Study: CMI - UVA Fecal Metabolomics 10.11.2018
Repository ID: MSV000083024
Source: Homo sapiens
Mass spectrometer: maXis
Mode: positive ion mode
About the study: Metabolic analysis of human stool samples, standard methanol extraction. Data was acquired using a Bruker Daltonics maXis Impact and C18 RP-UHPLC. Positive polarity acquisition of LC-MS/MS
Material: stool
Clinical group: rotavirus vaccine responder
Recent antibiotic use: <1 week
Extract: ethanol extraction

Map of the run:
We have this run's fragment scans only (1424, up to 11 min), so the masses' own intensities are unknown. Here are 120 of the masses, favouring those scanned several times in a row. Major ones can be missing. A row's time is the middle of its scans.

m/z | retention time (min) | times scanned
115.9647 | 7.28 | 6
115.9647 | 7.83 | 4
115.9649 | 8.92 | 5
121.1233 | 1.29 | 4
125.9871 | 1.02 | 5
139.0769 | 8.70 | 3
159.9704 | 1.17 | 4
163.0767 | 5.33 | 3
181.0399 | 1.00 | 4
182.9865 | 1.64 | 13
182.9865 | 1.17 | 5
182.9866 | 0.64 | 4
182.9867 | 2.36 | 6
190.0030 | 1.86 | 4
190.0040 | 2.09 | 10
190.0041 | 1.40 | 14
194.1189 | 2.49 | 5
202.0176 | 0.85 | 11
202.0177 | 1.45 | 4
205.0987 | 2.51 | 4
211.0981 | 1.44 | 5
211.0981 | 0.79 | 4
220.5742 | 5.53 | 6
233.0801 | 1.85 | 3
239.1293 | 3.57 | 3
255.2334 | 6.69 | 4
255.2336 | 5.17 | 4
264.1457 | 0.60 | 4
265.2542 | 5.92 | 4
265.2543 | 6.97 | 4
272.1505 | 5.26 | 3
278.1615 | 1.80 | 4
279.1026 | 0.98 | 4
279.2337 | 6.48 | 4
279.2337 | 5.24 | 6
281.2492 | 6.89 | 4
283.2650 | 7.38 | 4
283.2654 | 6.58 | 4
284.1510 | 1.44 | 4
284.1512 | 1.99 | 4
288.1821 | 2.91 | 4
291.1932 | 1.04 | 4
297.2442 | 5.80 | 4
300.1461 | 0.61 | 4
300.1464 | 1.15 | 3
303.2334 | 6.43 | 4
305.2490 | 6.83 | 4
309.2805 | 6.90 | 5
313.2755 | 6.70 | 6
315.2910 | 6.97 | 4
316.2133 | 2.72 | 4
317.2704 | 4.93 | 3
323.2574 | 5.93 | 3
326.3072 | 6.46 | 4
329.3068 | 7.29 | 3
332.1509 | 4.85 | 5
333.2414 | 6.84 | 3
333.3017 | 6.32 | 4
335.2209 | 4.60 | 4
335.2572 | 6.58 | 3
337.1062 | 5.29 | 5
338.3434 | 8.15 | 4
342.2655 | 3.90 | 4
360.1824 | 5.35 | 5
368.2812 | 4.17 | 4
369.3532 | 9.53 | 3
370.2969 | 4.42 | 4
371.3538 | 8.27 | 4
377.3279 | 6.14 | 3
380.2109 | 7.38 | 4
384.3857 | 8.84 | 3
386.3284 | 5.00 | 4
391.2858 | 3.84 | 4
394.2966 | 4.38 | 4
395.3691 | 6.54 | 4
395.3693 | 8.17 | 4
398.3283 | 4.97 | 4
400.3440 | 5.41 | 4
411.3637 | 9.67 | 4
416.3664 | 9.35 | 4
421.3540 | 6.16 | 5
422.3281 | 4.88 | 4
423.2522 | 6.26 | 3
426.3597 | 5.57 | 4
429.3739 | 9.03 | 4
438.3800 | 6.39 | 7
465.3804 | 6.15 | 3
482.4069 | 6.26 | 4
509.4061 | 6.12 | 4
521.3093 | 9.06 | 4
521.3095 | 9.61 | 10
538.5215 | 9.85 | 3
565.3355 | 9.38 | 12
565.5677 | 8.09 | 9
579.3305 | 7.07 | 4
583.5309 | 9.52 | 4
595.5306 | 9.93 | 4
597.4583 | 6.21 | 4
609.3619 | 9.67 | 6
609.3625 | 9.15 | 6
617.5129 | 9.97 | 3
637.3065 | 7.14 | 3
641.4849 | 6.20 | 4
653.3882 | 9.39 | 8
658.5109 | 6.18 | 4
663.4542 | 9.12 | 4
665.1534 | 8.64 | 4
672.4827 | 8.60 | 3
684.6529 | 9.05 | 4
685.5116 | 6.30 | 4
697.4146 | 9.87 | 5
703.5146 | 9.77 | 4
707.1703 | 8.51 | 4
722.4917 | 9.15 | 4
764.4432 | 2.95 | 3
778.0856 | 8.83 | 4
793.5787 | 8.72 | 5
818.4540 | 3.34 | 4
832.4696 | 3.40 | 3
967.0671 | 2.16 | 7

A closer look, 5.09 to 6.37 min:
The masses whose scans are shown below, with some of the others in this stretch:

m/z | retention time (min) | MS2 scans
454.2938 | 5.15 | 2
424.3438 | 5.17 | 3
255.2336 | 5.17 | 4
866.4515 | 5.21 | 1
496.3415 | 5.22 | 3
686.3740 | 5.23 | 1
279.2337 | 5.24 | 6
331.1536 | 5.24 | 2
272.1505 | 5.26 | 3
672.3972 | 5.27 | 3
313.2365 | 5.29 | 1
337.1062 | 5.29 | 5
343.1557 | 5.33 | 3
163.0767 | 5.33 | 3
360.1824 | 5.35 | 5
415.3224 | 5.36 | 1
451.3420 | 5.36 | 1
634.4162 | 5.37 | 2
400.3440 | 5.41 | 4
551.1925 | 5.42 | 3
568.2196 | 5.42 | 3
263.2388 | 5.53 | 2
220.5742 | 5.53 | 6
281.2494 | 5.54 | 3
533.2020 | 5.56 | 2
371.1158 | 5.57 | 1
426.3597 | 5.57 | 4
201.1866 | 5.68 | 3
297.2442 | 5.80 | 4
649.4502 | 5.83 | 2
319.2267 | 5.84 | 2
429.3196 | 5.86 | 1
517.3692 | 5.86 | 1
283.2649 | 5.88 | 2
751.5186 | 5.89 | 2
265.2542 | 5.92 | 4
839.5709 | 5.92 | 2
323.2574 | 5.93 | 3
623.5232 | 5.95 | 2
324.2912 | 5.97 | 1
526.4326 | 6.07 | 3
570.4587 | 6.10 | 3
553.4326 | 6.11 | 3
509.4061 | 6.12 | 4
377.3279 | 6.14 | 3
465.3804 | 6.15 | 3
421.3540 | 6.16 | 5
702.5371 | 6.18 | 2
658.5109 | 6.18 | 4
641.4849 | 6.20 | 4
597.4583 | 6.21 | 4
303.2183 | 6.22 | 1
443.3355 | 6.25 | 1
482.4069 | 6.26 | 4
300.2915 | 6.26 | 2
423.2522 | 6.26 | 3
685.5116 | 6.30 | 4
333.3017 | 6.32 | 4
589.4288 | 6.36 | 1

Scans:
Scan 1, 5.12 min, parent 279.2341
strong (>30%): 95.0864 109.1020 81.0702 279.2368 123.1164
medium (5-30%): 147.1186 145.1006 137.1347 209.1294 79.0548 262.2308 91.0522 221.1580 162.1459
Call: The ion is C18H31O2+. Estimated probability 1.00.
Annotated peaks:
  79.0548 C6H7+
  81.0702 C6H9+
  95.0864 C7H11+
  109.1020 C8H13+
  147.1186 C11H15+
  262.2308 C18H30O+•
  279.2368 C18H31O2+ (precursor)

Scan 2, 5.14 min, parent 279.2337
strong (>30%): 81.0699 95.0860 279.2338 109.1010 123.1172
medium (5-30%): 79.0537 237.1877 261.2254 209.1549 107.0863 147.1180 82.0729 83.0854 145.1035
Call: Likely the lipid FA 18:3 (C18H30O2, [M+H]+). Estimated probability 0.77.
Annotated peaks:
  79.0537 C6H7+
  81.0699 C6H9+
  83.0854 C6H11+
  95.0860 C7H11+
  107.0863 C8H11+
  109.1010 C8H13+
  123.1172 C9H15+
  147.1180 C11H15+
  209.1549 C13H21O2+ (loss of C5H10)
  237.1877 C15H25O2+ (loss of C3H6)
  279.2338 C18H31O2+ (precursor)

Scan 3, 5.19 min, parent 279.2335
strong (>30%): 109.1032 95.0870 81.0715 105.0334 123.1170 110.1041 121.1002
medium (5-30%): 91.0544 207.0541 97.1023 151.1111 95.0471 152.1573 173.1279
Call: By mass alone: 97.1023 C7H13+, 95.0870 C7H11+, 91.0544 C7H7+, 81.0715 C6H9+. Commonly read as 91.0544 (benzyl or tropylium), though other structures fit.

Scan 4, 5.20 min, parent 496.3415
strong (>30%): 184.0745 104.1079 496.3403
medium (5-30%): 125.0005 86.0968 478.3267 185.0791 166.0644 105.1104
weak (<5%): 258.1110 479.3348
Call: Lipid: LPC 16:0 (C24H50NO7P, [M+H]+).
Annotated peaks:
  86.0968 C5H12N+
  104.1079 C5H14NO+
  125.0005 C2H6O4P+
  166.0644 C5H13NO3P+
  184.0745 C5H15NO4P+
  496.3403 C24H51NO7P+ (precursor)

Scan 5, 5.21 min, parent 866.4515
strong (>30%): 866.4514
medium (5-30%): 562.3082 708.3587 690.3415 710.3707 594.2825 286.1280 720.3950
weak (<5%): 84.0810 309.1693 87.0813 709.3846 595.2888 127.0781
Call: Mass differences fit C6H10O4 to 720.3950. By mass alone: 84.0810 C5H10N+. Commonly read as 84.0810 (lysine or pipecolate immonium), though other structures fit.

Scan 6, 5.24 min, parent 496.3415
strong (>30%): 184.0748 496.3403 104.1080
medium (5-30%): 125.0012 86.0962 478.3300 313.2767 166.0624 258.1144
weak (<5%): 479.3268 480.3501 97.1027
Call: Fragments are those of a lysophosphatidylcholine. Mass fits LPC 16:0, C24H50NO7P, as [M+H]+. Branching and the place of the chain on the backbone are not determined.
Annotated peaks:
  86.0962 C5H12N+
  104.1080 C5H14NO+
  125.0012 C2H6O4P+
  184.0748 C5H15NO4P+
  313.2767 C19H37O3+
  478.3300 C24H49NO6P+ (loss of H2O)
  496.3403 C24H51NO7P+ (precursor)

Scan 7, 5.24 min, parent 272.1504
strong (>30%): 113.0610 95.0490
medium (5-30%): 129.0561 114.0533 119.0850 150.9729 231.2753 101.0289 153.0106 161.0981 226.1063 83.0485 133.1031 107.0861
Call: Tentative composition C13H22NO5+. This scan alone may not settle the call. Estimated probability 0.87.
Annotated peaks:
  95.0490 C6H7O+
  107.0861 C8H11+
  113.0610 C6H9O2+
  129.0561 C6H9O3+
  133.1031 C10H13+
  161.0981 C11H13O+

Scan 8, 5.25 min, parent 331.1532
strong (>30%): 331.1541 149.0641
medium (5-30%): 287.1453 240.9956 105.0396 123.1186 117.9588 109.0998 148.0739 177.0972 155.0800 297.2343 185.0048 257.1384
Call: Tentative composition C17H24NaO5+. This scan alone may not settle the call.

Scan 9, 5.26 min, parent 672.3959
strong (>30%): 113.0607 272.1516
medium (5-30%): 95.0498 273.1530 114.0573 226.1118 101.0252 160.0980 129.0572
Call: Tentative composition C34H58NO12+. Estimated probability 0.50.
Annotated peaks:
  95.0498 C6H7O+
  113.0607 C6H9O2+
  160.0980 C7H14NO3+
  272.1516 C13H22NO5+

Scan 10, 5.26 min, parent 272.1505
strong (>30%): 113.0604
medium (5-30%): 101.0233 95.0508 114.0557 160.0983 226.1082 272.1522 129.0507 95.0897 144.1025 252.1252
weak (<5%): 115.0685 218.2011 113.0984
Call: Tentative composition C13H22NO5+. Estimated probability 0.55.
Annotated peaks:
  95.0508 C6H7O+
  101.0233 C4H5O3+
  113.0604 C6H9O2+
  114.0557 C5H8NO2+
  144.1025 C7H14NO2+
  160.0983 C7H14NO3+
  226.1082 C11H16NO4+ (loss of C2H6O)
  272.1522 C13H22NO5+ (precursor)

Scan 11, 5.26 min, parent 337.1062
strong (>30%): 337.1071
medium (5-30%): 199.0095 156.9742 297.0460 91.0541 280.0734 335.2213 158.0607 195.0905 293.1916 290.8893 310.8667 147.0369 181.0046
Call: The ion is C18H18NaO5+. This ion alone may not settle the call.

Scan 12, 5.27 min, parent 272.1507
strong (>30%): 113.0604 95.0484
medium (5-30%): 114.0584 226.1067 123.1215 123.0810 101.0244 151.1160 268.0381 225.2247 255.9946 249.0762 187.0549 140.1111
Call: Tentative composition C13H22NO5+. Estimated probability 0.88.
Annotated peaks:
  101.0244 C4H5O3+
  113.0604 C6H9O2+
  123.0810 C8H11O+

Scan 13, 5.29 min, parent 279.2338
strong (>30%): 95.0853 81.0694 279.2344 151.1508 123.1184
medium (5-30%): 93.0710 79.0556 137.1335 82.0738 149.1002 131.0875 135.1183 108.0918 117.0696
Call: The ion is C18H31O2+. Estimated probability 1.00.
Annotated peaks:
  79.0556 C6H7+
  81.0694 C6H9+
  93.0710 C7H9+
  95.0853 C7H11+
  117.0696 C9H9+
  123.1184 C9H15+
  131.0875 C10H11+
  135.1183 C10H15+
  137.1335 C10H17+
  279.2344 C18H31O2+ (precursor)

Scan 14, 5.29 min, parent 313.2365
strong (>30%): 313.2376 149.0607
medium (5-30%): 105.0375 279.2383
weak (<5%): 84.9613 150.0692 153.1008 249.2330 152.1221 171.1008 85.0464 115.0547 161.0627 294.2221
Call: No annotation.

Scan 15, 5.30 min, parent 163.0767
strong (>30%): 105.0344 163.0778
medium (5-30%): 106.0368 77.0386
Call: The ion is C10H11O2+. Possibly formed in the source. Estimated probability 1.00.
Annotated peaks:
  77.0386 C6H5+ (loss of C4H6O2)
  105.0344 C7H5O+ (loss of C3H6O)
  163.0778 C10H11O2+ (precursor)

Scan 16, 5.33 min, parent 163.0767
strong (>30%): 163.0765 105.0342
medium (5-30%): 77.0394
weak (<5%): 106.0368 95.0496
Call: The ion is C10H11O2+. Possibly formed in the source. Estimated probability 1.00.
Annotated peaks:
  77.0394 C6H5+ (loss of C4H6O2)
  95.0496 C6H7O+ (loss of C4H4O)
  105.0342 C7H5O+ (loss of C3H6O)
  163.0765 C10H11O2+ (precursor)

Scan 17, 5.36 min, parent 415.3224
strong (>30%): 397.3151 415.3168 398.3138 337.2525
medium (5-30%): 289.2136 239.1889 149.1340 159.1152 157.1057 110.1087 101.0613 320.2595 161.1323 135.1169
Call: The ion is C27H43O3+. Estimated probability 0.97.
Annotated peaks:
  101.0613 C5H9O2+
  135.1169 C10H15+
  149.1340 C11H17+
  337.2525 C24H33O+
  397.3151 C27H41O2+ (loss of H2O)

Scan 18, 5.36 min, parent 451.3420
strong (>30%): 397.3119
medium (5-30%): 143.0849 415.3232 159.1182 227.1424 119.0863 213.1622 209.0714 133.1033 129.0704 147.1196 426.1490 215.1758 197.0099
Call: Tentative composition C27H47O5+. Estimated probability 0.55. Likely class: Steroids and steroid derivatives.
Annotated peaks:
  119.0863 C9H11+
  129.0704 C10H9+
  159.1182 C12H15+
  397.3119 C27H41O2+ (loss of 3 H2O)
  415.3232 C27H43O3+ (loss of 2 H2O)

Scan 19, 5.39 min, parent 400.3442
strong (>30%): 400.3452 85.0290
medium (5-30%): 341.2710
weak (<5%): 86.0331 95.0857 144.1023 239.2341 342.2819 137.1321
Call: [M+H]+ of CAR 16:0, C23H45NO4 (rule-based lipid annotation).
Annotated peaks:
  85.0290 C4H5O2+
  95.0857 C7H11+
  341.2710 C20H37O4+ (loss of C3H9N)
  400.3452 C23H46NO4+ (precursor)

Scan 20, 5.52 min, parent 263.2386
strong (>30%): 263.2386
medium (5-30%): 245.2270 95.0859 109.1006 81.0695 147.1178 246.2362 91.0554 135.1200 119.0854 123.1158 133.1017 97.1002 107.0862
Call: The ion is C18H31O+. Estimated probability 1.00. Likely class: Fatty Acyls.
Annotated peaks:
  81.0695 C6H9+
  91.0554 C7H7+
  95.0859 C7H11+
  107.0862 C8H11+
  119.0854 C9H11+
  133.1017 C10H13+
  147.1178 C11H15+
  245.2270 C18H29+ (loss of H2O)
  246.2362 C18H30+•
  263.2386 C18H31O+ (precursor)

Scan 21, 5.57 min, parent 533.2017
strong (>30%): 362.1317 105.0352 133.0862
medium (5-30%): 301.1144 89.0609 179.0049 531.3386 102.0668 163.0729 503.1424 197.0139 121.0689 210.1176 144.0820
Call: By mass alone: 144.0820 C10H10N+, 89.0609 C4H9O2+. Commonly read as 89.0609 (polyethylene glycol unit), though other structures fit.

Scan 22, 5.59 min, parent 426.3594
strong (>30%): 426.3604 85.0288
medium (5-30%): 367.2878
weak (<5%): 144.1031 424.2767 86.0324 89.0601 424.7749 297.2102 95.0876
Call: Lipid CAR 18:1 (C25H47NO4, [M+H]+), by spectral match. (acylcarnitine).
Annotated peaks:
  85.0288 C4H5O2+
  144.1031 C7H14NO2+
  367.2878 C22H39O4+ (loss of C3H9N)
  426.3604 C25H48NO4+ (precursor)

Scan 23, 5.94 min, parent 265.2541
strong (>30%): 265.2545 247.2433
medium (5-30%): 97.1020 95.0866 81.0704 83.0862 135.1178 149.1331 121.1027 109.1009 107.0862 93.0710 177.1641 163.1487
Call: The ion is C18H33O+. Estimated probability 1.00. Likely class: Fatty Acyls.
Annotated peaks:
  81.0704 C6H9+
  83.0862 C6H11+
  93.0710 C7H9+
  95.0866 C7H11+
  97.1020 C7H13+
  107.0862 C8H11+
  109.1009 C8H13+
  121.1027 C9H13+
  135.1178 C10H15+
  149.1331 C11H17+
  163.1487 C12H19+
  177.1641 C13H21+ (loss of C5H12O)
  247.2433 C18H31+ (loss of H2O)
  265.2545 C18H33O+ (precursor)

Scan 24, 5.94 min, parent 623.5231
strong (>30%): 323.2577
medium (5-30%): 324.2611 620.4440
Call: The ion is C36H72NaO6+. Estimated probability 0.97. Likely class: Fatty Acyls.
Annotated peaks:
  323.2577 C18H36NaO3+

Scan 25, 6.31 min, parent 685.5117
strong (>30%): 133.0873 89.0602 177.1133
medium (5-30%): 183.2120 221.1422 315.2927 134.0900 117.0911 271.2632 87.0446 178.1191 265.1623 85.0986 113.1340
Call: [M+H]+ of C35H72O12; a weak lead is CCCCCCCCCCCCCOCCOCCOCCOCCOCCOCCOCCOCCOCCOCCOCCO or something close to it. Estimated probability 0.51. Likely class: Organooxygen compounds.
Structure candidates for C35H72O12 [M+H]+, most likely first:
  CCCCCCCCCCCCCOCCOCCOCCOCCOCCOCCOCCOCCOCCOCCOCCO (0.37)
  CC(C)CCCCCCCCCCOCCOCCOCCOCCOCCOCCOCCOCCOCCOCCOCCO (0.04)
  none of these (0.59)
Annotated peaks:
  87.0446 C4H7O2+
  89.0602 C4H9O2+
  113.1340 C8H17+
  117.0911 C6H13O2+
  133.0873 C6H13O3+
  177.1133 C8H17O4+
  183.2120 C13H27+
  265.1623 C19H21O+
  271.2632 C17H35O2+
  315.2927 C19H39O3+

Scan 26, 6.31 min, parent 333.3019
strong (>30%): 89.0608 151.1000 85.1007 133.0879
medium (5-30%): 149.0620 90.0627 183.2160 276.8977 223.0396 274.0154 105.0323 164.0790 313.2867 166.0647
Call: Likely formula C19H40O4 ([M+H]+, ion C19H41O4+). Some main peaks are unassigned, so the spectrum may be mixed.

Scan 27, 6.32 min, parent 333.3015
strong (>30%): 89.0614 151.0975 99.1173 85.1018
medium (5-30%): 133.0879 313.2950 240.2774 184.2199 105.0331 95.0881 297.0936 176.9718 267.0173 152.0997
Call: Likely formula C19H40O4 ([M+H]+, ion C19H41O4+). Estimated probability 0.96. Likely class: Organooxygen compounds.
Structure candidates for C19H40O4 [M+H]+, most likely first:
  2-[2-(2-tridecoxyethoxy)ethoxy]ethanol, CCCCCCCCCCCCCOCCOCCOCCO (0.43)
  2-[2-[2-(2-pentyloctoxy)ethoxy]ethoxy]ethanol, CCCCCCC(CCCCC)COCCOCCOCCO (0.05)
  none of these (0.52)
Annotated peaks:
  85.1018 C6H13+
  99.1173 C7H15+
  151.0975 C6H15O4+

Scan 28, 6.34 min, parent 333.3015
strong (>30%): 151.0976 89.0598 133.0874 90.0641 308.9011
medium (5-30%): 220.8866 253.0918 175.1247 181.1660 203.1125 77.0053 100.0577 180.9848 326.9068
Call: Likely formula C19H40O4 ([M+H]+, ion C19H41O4+). Some main peaks are unassigned, so the spectrum may be mixed.

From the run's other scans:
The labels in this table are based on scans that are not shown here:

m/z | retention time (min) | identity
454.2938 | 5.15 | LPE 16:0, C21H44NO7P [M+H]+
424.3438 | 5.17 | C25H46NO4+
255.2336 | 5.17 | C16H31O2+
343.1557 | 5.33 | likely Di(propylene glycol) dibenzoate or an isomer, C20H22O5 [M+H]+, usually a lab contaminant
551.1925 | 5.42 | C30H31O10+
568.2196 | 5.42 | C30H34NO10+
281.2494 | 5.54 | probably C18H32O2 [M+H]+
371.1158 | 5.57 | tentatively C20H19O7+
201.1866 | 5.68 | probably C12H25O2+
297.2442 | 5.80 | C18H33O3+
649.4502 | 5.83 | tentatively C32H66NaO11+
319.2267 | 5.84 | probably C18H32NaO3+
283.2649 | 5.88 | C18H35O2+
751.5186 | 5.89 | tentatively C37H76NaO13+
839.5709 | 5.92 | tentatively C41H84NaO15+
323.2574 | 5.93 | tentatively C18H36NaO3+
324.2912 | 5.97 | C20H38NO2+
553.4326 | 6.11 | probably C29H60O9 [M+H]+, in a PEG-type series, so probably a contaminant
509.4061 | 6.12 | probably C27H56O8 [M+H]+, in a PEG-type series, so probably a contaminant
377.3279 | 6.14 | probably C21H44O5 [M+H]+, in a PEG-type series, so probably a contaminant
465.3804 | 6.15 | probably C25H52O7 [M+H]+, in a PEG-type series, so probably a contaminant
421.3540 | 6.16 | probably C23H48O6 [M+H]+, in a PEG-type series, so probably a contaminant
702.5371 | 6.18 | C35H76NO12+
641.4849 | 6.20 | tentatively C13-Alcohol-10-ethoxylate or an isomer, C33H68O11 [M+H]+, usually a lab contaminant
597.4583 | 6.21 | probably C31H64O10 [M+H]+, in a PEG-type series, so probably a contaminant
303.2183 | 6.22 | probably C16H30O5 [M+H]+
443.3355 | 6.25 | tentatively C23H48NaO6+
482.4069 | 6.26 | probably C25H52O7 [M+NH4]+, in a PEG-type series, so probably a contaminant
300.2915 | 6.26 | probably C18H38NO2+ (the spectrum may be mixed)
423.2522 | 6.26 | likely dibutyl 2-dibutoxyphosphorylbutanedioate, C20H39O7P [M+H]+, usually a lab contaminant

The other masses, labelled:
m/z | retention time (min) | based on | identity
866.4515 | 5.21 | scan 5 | unknown
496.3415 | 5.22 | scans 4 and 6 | LPC 16:0, C24H50NO7P [M+H]+
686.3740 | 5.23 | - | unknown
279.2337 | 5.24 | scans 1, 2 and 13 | likely FA 18:3, C18H30O2 [M+H]+
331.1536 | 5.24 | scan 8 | tentatively C17H24NaO5+
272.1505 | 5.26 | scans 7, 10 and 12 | tentatively C13H22NO5+
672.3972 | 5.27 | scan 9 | tentatively C34H58NO12+
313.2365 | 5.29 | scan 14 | unknown
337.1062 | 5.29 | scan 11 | probably C18H18NaO5+
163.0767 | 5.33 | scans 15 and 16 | C10H11O2+
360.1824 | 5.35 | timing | probably [M+NH4]+ of the molecule that gives 343.1557 (likely Di(propylene glycol) dibenzoate or an isomer), usually a lab contaminant
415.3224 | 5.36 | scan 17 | C27H43O3+
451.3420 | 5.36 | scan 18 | tentatively C27H47O5+
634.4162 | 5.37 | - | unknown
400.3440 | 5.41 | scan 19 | CAR 16:0, C23H45NO4 [M+H]+
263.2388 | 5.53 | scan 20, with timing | probably [M+H-H2O]+ of the molecule that gives 281.2494 (C18H32O2)
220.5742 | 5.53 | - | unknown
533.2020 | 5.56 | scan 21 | unknown
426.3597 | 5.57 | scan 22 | putatively CAR 18:1, C25H47NO4 [M+H]+
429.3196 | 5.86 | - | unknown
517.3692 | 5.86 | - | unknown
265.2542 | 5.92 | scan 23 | C18H33O+
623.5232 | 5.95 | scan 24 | C36H72NaO6+
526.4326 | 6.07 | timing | probably [M+NH4]+ of the molecule that gives 509.4061 (C27H56O8), in a PEG-type series, so probably a contaminant
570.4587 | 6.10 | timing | probably [M+NH4]+ of the molecule that gives 553.4326 (C29H60O9), in a PEG-type series, so probably a contaminant
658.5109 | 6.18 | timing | probably [M+NH4]+ of the molecule that gives 641.4849 (tentatively C13-Alcohol-10-ethoxylate or an isomer), usually a lab contaminant
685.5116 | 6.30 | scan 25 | tentatively CCCCCCCCCCCCCOCCOCCOCCOCCOCCOCCOCCOCCOCCOCCOCCO or an isomer, C35H72O12 [M+H]+, usually a lab contaminant
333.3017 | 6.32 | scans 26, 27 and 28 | probably C19H40O4 [M+H]+ (the spectrum may be mixed), in a PEG-type series, so probably a contaminant
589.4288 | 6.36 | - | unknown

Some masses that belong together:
- At 5.33 min, 2 masses probably come from one molecule, likely Di(propylene glycol) dibenzoate or an isomer (C20H22O5), usually a lab contaminant: 343.1557 [M+H]+ and 360.1824 [M+NH4]+.
- At 5.54 min, 2 masses probably come from one molecule, C18H32O2: 281.2494 [M+H]+ and 263.2388 [M+H-H2O]+.
- At 6.11 min, 2 masses probably come from one molecule, C29H60O9, in a PEG-type series, so probably a contaminant: 553.4326 [M+H]+ and 570.4587 [M+NH4]+.
- At 6.12 min, 2 masses probably come from one molecule, C27H56O8, in a PEG-type series, so probably a contaminant: 509.4061 [M+H]+ and 526.4326 [M+NH4]+.
- At 6.20 min, 2 masses probably come from one molecule, tentatively C13-Alcohol-10-ethoxylate or an isomer (C33H68O11), usually a lab contaminant: 641.4849 [M+H]+ and 658.5109 [M+NH4]+.